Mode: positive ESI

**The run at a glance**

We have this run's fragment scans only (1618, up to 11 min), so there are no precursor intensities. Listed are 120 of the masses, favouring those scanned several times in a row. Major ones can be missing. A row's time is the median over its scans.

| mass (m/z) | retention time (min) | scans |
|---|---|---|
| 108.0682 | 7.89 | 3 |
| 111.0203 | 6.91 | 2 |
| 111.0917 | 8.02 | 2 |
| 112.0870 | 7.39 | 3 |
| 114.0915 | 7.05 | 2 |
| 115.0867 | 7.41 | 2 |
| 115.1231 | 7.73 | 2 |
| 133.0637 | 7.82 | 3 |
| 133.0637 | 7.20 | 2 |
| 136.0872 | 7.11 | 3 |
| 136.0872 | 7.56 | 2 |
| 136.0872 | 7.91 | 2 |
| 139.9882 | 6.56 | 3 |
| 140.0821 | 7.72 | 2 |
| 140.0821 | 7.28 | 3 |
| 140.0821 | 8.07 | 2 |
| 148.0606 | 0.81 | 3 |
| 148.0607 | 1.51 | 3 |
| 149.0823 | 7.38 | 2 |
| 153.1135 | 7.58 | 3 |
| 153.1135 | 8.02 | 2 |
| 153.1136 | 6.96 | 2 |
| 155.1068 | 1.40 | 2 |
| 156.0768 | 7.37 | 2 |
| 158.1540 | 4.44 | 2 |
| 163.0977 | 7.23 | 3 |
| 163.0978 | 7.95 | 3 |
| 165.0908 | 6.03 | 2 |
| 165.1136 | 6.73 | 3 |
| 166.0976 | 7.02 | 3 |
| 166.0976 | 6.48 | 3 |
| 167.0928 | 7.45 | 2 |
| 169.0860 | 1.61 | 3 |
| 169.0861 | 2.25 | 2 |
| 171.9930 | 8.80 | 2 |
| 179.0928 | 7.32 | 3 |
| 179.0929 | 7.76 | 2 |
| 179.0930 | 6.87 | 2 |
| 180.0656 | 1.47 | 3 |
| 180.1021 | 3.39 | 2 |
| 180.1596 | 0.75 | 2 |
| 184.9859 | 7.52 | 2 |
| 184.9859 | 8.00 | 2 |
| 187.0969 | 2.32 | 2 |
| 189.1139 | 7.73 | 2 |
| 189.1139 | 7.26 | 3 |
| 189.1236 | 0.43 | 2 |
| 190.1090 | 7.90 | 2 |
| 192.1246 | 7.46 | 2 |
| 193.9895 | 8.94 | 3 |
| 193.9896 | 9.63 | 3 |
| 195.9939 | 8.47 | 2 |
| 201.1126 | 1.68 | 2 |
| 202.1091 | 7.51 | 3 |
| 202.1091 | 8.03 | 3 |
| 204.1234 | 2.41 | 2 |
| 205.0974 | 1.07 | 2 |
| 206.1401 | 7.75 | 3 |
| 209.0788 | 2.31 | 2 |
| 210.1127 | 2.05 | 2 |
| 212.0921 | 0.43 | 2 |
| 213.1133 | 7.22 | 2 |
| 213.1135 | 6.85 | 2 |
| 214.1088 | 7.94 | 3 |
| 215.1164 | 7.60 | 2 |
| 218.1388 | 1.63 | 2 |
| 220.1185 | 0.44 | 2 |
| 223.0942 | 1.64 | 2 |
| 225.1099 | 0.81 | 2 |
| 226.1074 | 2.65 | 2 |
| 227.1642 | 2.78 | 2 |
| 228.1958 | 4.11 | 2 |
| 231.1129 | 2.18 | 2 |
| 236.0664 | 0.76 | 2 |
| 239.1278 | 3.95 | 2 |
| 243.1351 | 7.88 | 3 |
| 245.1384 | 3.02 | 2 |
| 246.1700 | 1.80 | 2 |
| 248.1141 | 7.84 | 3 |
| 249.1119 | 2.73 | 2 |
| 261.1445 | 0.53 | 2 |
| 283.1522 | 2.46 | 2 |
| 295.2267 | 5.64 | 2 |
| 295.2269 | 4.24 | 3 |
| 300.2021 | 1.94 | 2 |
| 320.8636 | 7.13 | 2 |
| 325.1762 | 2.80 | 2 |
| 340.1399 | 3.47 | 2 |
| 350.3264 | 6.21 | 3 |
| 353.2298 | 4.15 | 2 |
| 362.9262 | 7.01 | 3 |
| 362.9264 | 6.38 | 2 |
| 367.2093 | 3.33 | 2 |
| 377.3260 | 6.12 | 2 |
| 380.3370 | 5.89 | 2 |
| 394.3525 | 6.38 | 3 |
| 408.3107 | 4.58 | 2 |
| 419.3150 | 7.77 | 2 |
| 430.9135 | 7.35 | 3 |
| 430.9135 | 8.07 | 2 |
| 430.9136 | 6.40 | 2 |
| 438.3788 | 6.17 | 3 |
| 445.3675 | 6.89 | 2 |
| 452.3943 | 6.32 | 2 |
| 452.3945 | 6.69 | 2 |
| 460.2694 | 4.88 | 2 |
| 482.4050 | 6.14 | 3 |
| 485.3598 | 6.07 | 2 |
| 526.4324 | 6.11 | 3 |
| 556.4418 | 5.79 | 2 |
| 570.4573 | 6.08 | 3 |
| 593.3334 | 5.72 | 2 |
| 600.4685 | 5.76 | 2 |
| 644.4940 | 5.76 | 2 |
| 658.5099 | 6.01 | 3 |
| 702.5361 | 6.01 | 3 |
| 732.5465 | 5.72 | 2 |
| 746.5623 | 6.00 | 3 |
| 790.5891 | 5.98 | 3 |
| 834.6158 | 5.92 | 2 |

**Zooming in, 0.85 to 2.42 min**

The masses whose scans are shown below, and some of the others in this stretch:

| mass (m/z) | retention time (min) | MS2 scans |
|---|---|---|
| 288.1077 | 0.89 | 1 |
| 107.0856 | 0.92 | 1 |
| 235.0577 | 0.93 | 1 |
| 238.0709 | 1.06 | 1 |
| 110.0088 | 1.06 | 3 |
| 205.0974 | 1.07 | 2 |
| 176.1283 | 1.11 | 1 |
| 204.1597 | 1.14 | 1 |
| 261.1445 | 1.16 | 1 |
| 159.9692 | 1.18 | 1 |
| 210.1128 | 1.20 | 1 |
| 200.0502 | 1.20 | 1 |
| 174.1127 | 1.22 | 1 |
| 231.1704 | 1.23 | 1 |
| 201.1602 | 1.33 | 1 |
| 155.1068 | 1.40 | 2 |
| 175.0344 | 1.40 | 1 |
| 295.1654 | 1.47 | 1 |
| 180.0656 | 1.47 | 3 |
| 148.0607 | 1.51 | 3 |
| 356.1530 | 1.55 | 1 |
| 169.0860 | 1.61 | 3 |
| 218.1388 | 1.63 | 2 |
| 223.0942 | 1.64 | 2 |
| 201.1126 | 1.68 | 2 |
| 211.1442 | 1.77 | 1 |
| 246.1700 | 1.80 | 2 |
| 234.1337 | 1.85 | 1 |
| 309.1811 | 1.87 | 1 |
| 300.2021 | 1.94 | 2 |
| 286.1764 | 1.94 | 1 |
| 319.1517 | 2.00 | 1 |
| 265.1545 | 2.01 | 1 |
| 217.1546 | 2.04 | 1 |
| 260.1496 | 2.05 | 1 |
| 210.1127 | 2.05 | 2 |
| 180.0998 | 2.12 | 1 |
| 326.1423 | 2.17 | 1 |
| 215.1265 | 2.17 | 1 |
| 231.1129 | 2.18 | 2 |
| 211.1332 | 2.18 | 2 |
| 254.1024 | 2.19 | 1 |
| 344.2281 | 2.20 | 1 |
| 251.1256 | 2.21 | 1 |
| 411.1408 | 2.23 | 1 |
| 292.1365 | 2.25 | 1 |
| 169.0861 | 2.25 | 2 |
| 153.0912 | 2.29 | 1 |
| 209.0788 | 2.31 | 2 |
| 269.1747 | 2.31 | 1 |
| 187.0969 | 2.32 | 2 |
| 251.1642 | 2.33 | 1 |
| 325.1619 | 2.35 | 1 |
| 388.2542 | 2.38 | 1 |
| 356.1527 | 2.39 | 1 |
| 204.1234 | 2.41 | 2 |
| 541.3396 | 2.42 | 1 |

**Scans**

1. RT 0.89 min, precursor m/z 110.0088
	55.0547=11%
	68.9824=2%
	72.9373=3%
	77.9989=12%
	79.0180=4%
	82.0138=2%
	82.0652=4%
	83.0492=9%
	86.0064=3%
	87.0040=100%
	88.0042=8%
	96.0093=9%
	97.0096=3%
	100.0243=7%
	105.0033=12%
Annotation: Probably not a sample metabolite as such: magnesium adduct ion, MgC3H4NO2+.

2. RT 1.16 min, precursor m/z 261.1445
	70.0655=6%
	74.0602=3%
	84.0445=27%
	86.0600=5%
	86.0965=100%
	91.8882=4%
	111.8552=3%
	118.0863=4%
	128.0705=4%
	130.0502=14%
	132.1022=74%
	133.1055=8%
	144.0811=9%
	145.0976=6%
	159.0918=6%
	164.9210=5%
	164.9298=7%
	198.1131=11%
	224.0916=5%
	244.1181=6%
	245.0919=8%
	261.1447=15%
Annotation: Tentative: gamma-Glutamylleucine (C11H20N2O5, [M+H]+), CC(C)CC(N=C(O)CCC(N)C(=O)O)C(=O)O, or a close isomer. (Carboxylic acids and derivatives).
Peak assignments: 84.0445 C4H6NO+ | 86.0600 C4H8NO+ | 86.0965 C5H12N+ | 130.0502 C5H8NO3+ | 132.1022 C6H14NO2+ | 198.1131 C10H16NO3+ (loss of CH5NO2) | 244.1181 C11H18NO5+ (loss of NH3) | 261.1447 precursor

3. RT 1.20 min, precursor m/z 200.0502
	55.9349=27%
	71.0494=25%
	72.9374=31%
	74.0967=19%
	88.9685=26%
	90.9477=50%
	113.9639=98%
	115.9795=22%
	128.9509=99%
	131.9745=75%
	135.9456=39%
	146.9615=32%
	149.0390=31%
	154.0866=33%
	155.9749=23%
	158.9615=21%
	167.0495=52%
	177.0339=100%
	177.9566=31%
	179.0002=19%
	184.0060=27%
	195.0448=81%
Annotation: Fragments with one fitting formula: 71.0494 C4H7O+.

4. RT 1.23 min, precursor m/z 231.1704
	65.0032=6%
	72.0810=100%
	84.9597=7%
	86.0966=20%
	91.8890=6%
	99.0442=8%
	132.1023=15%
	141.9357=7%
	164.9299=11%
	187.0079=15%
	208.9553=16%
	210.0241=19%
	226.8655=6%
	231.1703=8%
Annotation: Ion C11H23N2O3+, likely [M+H]+ of C11H22N2O3; structure open. Class: Carboxylic acids and derivatives.
Peak assignments: 65.0032 C4HO+ | 72.0810 C4H10N+ | 86.0966 C5H12N+ | 99.0442 C5H7O2+ | 132.1023 C6H14NO2+ (loss of C5H9NO) | 231.1703 precursor

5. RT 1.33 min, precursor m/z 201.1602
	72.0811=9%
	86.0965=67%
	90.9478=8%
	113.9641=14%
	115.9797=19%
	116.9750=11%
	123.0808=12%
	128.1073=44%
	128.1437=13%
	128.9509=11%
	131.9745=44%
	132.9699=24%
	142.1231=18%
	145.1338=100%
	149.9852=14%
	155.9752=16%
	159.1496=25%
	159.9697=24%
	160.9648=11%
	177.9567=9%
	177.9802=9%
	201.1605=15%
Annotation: Ion C10H21N2O2+, likely [M+H]+ of C10H20N2O2; structure open. Class: Carboxylic acids and derivatives.
Peak assignments: 72.0811 C4H10N+ | 86.0965 C5H12N+ | 123.0808 C8H11O+ | 128.1073 C7H14NO+ (loss of C3H7NO) | 128.1437 C8H18N+ (loss of C2H3NO2) | 142.1231 C8H16NO+ (loss of C2H5NO) | 145.1338 C7H17N2O+ (loss of C3H4O) | 159.1496 C8H19N2O+ (loss of C2H2O) | 201.1605 precursor
Possible structures for C10H20N2O2 [M+H]+ (probability): 0.15 CCC(=O)NCCCCCNC(C)=O (in silico) | 0.85 other

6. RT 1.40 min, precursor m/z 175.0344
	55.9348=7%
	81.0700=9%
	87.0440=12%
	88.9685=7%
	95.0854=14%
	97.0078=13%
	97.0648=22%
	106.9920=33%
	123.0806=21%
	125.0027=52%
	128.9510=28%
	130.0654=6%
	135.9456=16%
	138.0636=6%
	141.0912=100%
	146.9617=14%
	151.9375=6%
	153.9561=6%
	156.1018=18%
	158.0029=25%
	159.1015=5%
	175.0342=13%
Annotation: Unassigned.

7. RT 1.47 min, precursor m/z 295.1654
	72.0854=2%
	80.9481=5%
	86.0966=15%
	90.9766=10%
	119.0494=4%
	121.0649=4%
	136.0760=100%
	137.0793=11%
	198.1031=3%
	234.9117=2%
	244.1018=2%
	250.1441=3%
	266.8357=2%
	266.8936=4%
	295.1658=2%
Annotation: [M+H]+ of C15H22N2O4: H-Tyr-Leu-OH, CC(C)CC(NC(=O)C(N)Cc1ccc(O)cc1)C(=O)O, or an isomer much like it. Class: Carboxylic acids and derivatives.
Peak assignments: 86.0966 C5H12N+ | 119.0494 C8H7O+ | 121.0649 C8H9O+ | 136.0760 C8H10NO+ | 295.1658 precursor
Possible structures for C15H22N2O4 [M+H]+ (probability): 0.33 H-Tyr-Leu-OH, CC(C)CC(NC(=O)C(N)Cc1ccc(O)cc1)C(=O)O | 0.09 H-Tyr-Ile-OH, CCC(C)C(NC(=O)C(N)Cc1ccc(O)cc1)C(=O)O | 0.58 other

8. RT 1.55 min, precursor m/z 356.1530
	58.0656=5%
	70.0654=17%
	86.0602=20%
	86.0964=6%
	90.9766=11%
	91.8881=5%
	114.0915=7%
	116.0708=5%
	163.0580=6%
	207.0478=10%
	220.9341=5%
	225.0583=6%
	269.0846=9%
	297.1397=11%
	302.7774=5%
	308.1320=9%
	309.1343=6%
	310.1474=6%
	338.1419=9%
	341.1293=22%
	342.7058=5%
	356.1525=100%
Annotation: Ion C17H26NO5S+, likely [M+H]+ of C17H25NO5S; structure open.
Peak assignments: 58.0656 C3H8N+ | 70.0654 C4H8N+ | 86.0602 C4H8NO+ | 86.0964 C5H12N+ | 114.0915 C6H12NO+ | 116.0708 C5H10NO2+ | 163.0580 C10H11S+ | 207.0478 C11H11O2S+ | 225.0583 C11H13O3S+ | 269.0846 C13H17O4S+ (loss of C4H9NO) | 297.1397 C15H23NO3S+• | 308.1320 C16H22NO3S+ (loss of CH4O2) | 310.1474 C16H24NO3S+ (loss of CH2O2) | 338.1419 C17H24NO4S+ (loss of H2O) | 341.1293 C16H23NO5S+• | 356.1525 precursor

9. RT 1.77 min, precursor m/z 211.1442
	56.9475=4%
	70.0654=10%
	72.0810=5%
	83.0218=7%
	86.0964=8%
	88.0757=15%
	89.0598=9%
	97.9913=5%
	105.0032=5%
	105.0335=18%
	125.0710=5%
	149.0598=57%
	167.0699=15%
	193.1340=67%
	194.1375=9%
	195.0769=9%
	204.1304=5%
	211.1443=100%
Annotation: Ion formula C11H19N2O2+; adduct and structure open.
Peak assignments: 70.0654 C4H8N+ | 72.0810 C4H10N+ | 86.0964 C5H12N+ | 88.0757 C4H10NO+ | 105.0335 C7H5O+ | 125.0710 C6H9N2O+ (loss of C5H10O) | 193.1340 C11H17N2O+ (loss of H2O) | 211.1443 precursor

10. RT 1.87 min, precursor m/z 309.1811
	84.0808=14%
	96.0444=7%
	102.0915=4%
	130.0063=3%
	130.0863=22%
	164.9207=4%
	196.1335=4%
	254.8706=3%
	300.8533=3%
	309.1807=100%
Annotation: Ion C16H25N2O4+, likely [M+H]+ of C16H24N2O4; structure open.
Peak assignments: 84.0808 C5H10N+ | 96.0444 C5H6NO+ | 102.0915 C5H12NO+ | 130.0863 C6H12NO2+ | 196.1335 C11H18NO2+ | 309.1807 precursor
Possible structures for C16H24N2O4 [M+H]+ (probability): 0.11 CCCC(NCC(=O)NCCOc1cccc(C)c1)C(=O)O | 0.89 other

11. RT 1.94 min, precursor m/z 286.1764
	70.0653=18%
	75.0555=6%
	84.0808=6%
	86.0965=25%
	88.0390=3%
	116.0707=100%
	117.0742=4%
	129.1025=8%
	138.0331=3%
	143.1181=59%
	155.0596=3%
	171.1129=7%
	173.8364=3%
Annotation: Ion C13H24N3O4+, likely [M+H]+ of C13H23N3O4; structure open. Class: Carboxylic acids and derivatives.
Peak assignments: 70.0653 C4H8N+ | 75.0555 C2H7N2O+ | 84.0808 C5H10N+ | 86.0965 C5H12N+ | 116.0707 C5H10NO2+ | 129.1025 C6H13N2O+ | 143.1181 C7H15N2O+ | 171.1129 C8H15N2O2+
Possible structures for C13H23N3O4 [M+H]+ (probability): 0.51 Ala-Val-Pro, CC(N)C(=O)NC(C(=O)N1CCCC1C(=O)O)C(C)C | 0.04 Val-Ala-Pro, CC(NC(=O)C(N)C(C)C)C(=O)N1CCCC1C(=O)O | 0.04 CC(C)CC(N)C(=O)NCC(=O)N1CCCC1C(=O)O | 0.41 other

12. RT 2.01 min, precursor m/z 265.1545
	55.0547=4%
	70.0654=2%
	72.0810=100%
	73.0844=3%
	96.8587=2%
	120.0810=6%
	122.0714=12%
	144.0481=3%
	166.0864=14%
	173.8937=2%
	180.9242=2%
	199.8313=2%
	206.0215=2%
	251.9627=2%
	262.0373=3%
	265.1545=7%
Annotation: [M+H]+ of Valylphenylalanine (C14H20N2O3); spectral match. CC(C)C(N)C(=O)NC(Cc1ccccc1)C(=O)O No standard was run, so an isomer is possible. (Organic acids and derivatives > Carboxylic acids and derivatives).
Peak assignments: 55.0547 C4H7+ | 70.0654 C4H8N+ | 72.0810 C4H10N+ valine immonium | 120.0810 C8H10N+ phenylalanine immonium | 166.0864 C9H12NO2+ (piece *NC(Cc1ccccc1)C(=O)O) | 265.1545 precursor

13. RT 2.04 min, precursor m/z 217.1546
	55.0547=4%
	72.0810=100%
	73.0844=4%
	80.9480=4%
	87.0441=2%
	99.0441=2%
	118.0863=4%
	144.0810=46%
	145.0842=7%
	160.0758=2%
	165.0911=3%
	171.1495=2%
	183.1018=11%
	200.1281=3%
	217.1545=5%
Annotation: Ion C10H21N2O3+, likely [M+H]+ of C10H20N2O3; structure open. Class: Carboxylic acids and derivatives.
Peak assignments: 72.0810 C4H10N+ | 118.0863 C5H12NO2+ (loss of C5H9NO) | 217.1545 precursor

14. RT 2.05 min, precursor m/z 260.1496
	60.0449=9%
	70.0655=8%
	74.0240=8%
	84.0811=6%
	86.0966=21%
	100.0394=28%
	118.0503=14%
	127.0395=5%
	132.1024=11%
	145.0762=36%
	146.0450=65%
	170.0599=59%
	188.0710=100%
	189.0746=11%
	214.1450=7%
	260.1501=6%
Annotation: Ion C12H22NO5+, likely [M+H]+ of C12H21NO5; structure open. Much of the strong signal is not assigned to this ion.

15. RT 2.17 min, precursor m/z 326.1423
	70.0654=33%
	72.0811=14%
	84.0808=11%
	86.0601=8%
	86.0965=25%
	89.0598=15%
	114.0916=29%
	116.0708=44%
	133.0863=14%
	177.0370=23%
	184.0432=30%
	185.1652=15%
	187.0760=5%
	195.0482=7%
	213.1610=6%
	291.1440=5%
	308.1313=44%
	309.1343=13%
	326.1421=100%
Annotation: Best ion formula, uncertain: C16H24NO4S+.
Peak assignments: 70.0654 C4H8N+ | 72.0811 C4H10N+ | 84.0808 C5H10N+ | 86.0601 C4H8NO+ | 86.0965 C5H12N+ | 114.0916 C6H12NO+ | 116.0708 C5H10NO2+ | 177.0370 C10H9OS+ | 184.0432 C8H10NO2S+ | 187.0760 C12H11O2+ | 195.0482 C10H11O2S+ | 308.1313 C16H22NO3S+ (loss of H2O) | 326.1421 precursor

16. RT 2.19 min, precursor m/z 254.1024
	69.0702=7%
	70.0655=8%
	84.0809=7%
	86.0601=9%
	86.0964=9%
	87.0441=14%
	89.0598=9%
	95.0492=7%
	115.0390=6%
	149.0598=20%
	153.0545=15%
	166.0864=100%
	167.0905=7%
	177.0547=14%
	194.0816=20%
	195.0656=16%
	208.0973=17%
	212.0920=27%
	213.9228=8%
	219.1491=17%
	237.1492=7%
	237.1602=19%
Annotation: Ion C12H16NO5+, likely [M+H]+ of C12H15NO5; structure open. Class: Carboxylic acids and derivatives.
Peak assignments: 69.0702 C5H9+ | 70.0655 C4H8N+ | 84.0809 C5H10N+ | 86.0601 C4H8NO+ | 86.0964 C5H12N+ | 87.0441 C4H7O2+ | 89.0598 C4H9O2+ | 95.0492 C6H7O+ | 115.0390 C5H7O3+ | 149.0598 C9H9O2+ | 153.0545 C8H9O3+ | 166.0864 C9H12NO2+ (loss of C3H4O3) | 177.0547 C10H9O3+ (loss of C2H7NO2) | 194.0816 C10H12NO3+ (loss of C2H4O2) | 195.0656 C10H11O4+ (loss of C2H5NO) | 208.0973 C11H14NO3+ (loss of CH2O2) | 212.0920 C10H14NO4+ (loss of C2H2O)
Possible structures for C12H15NO5 [M+H]+ (probability): 0.22 N-Acetylvanilalanine, COc1cc(CC(NC(C)=O)C(=O)O)ccc1O | 0.78 other

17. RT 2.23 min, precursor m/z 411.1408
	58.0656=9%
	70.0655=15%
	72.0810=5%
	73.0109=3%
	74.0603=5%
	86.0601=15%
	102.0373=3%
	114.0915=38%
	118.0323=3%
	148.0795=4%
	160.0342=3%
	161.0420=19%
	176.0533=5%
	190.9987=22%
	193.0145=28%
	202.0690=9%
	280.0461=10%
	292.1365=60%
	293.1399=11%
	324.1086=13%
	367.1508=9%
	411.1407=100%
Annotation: Ion C19H27N2O4S2+, likely [M+H]+ of C19H26N2O4S2; structure open.
Peak assignments: 58.0656 C3H8N+ | 70.0655 C4H8N+ | 72.0810 C4H10N+ | 73.0109 C3H5S+ | 74.0603 C3H8NO+ | 86.0601 C4H8NO+ | 102.0373 C4H8NS+ | 114.0915 C6H12NO+ | 118.0323 C4H8NOS+ | 148.0795 C6H14NOS+ | 161.0420 C10H9S+ | 176.0533 C10H10NS+ | 190.9987 C10H7S2+ | 193.0145 C10H9S2+ | 202.0690 C12H12NS+ | 280.0461 C13H14NO2S2+ | 292.1365 C16H22NO2S+ | 324.1086 C16H22NO2S2+ (loss of C3H5NO2) | 367.1508 C18H27N2O2S2+ (loss of CO2) | 411.1407 precursor

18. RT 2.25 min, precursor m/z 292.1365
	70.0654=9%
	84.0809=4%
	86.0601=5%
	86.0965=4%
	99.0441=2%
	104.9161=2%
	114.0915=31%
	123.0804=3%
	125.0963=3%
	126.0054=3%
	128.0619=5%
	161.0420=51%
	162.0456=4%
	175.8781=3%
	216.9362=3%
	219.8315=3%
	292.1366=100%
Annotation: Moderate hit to Edonerpic, OC1CN(CCCOCCc2ccc3sccc3c2)C1; C16H21NO2S as [M+H]+. The formula is firmer than the structure. Compound class: Benzothiophenes.
Peak assignments: 70.0654 C4H8N+ | 86.0601 C4H8NO+ | 114.0915 C6H12NO+ | 161.0420 C10H9S+ | 292.1366 precursor

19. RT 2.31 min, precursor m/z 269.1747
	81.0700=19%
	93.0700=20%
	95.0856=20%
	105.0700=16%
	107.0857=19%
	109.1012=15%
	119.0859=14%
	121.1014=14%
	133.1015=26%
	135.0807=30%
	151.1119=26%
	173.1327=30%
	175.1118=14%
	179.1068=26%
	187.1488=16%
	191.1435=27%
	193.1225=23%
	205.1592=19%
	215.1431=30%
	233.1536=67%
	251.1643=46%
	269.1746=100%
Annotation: Ion C15H25O4+, likely [M+H]+ of C15H24O4; structure open.
Peak assignments: 81.0700 C6H9+ | 93.0700 C7H9+ | 95.0856 C7H11+ | 105.0700 C8H9+ | 107.0857 C8H11+ | 109.1012 C8H13+ | 119.0859 C9H11+ | 121.1014 C9H13+ | 133.1015 C10H13+ | 135.0807 C9H11O+ | 151.1119 C10H15O+ | 173.1327 C13H17+ | 175.1118 C12H15O+ | 179.1068 C11H15O2+ (loss of C4H10O2) | 187.1488 C14H19+ | 191.1435 C13H19O+ (loss of C2H6O3) | 193.1225 C12H17O2+ (loss of C3H8O2) | 205.1592 C14H21O+ (loss of CH2O2 + H2O) | 215.1431 C15H19O+ (loss of 3 H2O) | 233.1536 C15H21O2+ (loss of 2 H2O) | 251.1643 C15H23O3+ (loss of H2O) | 269.1746 precursor
Possible structures for C15H24O4 [M+H]+ (probability): 0.10 Deoxydihydro-artemisinin, CC1CCC2C(C)C(O)OC3OC4(C)CCC1C32O4 | 0.03 CC1CCC2C(C)COC3OC4(C)CCC1C32OO4 | 0.87 other

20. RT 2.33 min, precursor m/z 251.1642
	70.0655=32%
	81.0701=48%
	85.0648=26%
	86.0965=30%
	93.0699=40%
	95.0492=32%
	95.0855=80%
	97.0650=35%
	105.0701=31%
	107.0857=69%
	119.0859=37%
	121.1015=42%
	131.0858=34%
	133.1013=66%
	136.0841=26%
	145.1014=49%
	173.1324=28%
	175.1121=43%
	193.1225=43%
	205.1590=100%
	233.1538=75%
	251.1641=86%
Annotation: Appears at about the same time as scan 19, and together they fit one molecule, C15H24O4, as [M+H]+ there and [M+H-H2O]+ here. From this scan alone: Mass differences fit H2O to 233.1538, CH2O2 to 205.1590. Fragments with one fitting formula: 173.1324 C13H17+, 145.1014 C11H13+, 133.1013 C10H13+, 131.0858 C10H11+, 121.1015 C9H13+, 119.0859 C9H11+, 107.0857 C8H11+, 105.0701 C8H9+, 97.0650 C6H9O+, 95.0855 C7H11+, 95.0492 C6H7O+, 93.0699 C7H9+, 86.0965 C5H12N+, 85.0648 C5H9O+, 81.0701 C6H9+, 70.0655 C4H8N+. Possible markers: 86.0965 (leucine or isoleucine immonium), 70.0655 (proline immonium).

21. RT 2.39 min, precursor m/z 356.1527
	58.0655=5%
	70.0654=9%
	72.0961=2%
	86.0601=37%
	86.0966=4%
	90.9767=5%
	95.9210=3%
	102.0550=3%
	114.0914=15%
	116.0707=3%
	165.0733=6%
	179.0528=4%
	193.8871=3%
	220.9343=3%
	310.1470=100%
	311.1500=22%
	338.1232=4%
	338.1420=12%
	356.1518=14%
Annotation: Best ion formula, uncertain: C17H26NO5S+.
Peak assignments: 58.0655 C3H8N+ | 70.0654 C4H8N+ | 86.0601 C4H8NO+ | 86.0966 C5H12N+ | 114.0914 C6H12NO+ | 165.0733 C10H13S+ | 310.1470 C16H24NO3S+ (loss of CH2O2) | 338.1420 C17H24NO4S+ (loss of H2O) | 356.1518 precursor

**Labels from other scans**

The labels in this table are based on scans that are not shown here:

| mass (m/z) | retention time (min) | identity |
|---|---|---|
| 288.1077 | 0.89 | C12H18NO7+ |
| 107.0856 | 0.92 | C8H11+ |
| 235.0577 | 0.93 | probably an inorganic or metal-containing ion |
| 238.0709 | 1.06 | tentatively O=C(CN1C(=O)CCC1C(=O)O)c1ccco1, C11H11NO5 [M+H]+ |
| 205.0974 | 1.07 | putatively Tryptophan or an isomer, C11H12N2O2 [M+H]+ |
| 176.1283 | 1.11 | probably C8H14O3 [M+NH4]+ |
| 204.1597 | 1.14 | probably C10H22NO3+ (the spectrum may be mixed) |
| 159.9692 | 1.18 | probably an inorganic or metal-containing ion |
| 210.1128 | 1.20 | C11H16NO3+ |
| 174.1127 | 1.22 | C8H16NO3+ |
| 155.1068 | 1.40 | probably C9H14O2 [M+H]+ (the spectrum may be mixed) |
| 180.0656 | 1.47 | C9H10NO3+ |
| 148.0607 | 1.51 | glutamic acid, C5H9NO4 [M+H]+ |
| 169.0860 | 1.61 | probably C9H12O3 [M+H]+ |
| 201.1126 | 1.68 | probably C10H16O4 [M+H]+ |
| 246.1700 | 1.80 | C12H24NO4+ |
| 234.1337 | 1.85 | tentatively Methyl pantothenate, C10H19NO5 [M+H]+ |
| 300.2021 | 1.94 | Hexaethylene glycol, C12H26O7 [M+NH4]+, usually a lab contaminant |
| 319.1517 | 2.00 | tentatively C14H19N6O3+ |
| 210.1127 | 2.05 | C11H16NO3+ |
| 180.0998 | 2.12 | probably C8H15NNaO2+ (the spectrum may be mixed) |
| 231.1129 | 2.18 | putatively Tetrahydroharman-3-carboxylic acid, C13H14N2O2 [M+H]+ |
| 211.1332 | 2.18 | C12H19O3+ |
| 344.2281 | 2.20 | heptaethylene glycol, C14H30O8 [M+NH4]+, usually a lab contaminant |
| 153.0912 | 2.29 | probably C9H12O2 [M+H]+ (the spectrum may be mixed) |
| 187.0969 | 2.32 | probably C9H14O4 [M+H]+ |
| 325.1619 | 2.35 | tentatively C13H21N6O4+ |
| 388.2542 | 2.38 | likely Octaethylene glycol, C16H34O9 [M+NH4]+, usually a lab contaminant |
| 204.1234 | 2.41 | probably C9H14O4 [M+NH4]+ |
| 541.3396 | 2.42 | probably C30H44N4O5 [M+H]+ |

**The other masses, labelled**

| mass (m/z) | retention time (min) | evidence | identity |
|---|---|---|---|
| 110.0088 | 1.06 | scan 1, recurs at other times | probably a magnesium adduct ion (perhaps background, or a peak's tail) |
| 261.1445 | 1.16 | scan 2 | tentatively gamma-Glutamylleucine or an isomer, C11H20N2O5 [M+H]+ |
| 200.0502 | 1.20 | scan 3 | unlabelled |
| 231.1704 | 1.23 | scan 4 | probably C11H22N2O3 [M+H]+ |
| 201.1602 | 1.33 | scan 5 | probably C10H20N2O2 [M+H]+ |
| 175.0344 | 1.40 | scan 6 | unlabelled |
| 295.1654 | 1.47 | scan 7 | H-Tyr-Leu-OH or an isomer, C15H22N2O4 [M+H]+ |
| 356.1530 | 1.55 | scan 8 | probably C17H25NO5S [M+H]+ |
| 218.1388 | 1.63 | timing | probably [M+NH4]+ of the molecule that gives 201.1126 (C10H16O4) |
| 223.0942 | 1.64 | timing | probably [M+Na]+ of the molecule that gives 201.1126 (C10H16O4) |
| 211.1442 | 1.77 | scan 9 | C11H19N2O2+ |
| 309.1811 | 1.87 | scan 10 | probably C16H24N2O4 [M+H]+ |
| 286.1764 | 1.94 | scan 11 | probably C13H23N3O4 [M+H]+ |
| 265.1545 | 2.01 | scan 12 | putatively Valylphenylalanine, C14H20N2O3 [M+H]+ |
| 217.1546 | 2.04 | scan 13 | probably C10H20N2O3 [M+H]+ |
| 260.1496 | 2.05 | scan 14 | probably C12H21NO5 [M+H]+ (the spectrum may be mixed) |
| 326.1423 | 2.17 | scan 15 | tentatively C16H24NO4S+ |
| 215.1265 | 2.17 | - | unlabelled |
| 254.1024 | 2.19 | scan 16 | probably C12H15NO5 [M+H]+ |
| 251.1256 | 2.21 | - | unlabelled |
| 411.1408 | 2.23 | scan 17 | probably C19H26N2O4S2 [M+H]+ |
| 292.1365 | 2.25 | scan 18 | tentatively Edonerpic or an isomer, C16H21NO2S [M+H]+ |
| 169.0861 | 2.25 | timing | probably [M+H-H2O]+ of the molecule that gives 187.0969 (C9H14O4) |
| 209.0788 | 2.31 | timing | probably [M+Na]+ of the molecule that gives 187.0969 (C9H14O4) |
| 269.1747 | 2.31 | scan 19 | probably C15H24O4 [M+H]+ |
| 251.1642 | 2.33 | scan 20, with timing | probably [M+H-H2O]+ of the molecule that gives 269.1747 (C15H24O4) |
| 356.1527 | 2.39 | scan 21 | tentatively C17H26NO5S+ |

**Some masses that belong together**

- At 1.68 min, 3 masses probably come from one molecule, C10H16O4: 201.1126 [M+H]+, 223.0942 [M+Na]+ and 218.1388 [M+NH4]+.
- At 2.31 min, 2 masses probably come from one molecule, C15H24O4: 269.1747 [M+H]+ and 251.1642 [M+H-H2O]+.
- At 2.32 min, 3 masses probably come from one molecule, C9H14O4: 187.0969 [M+H]+, 209.0788 [M+Na]+ and 169.0861 [M+H-H2O]+.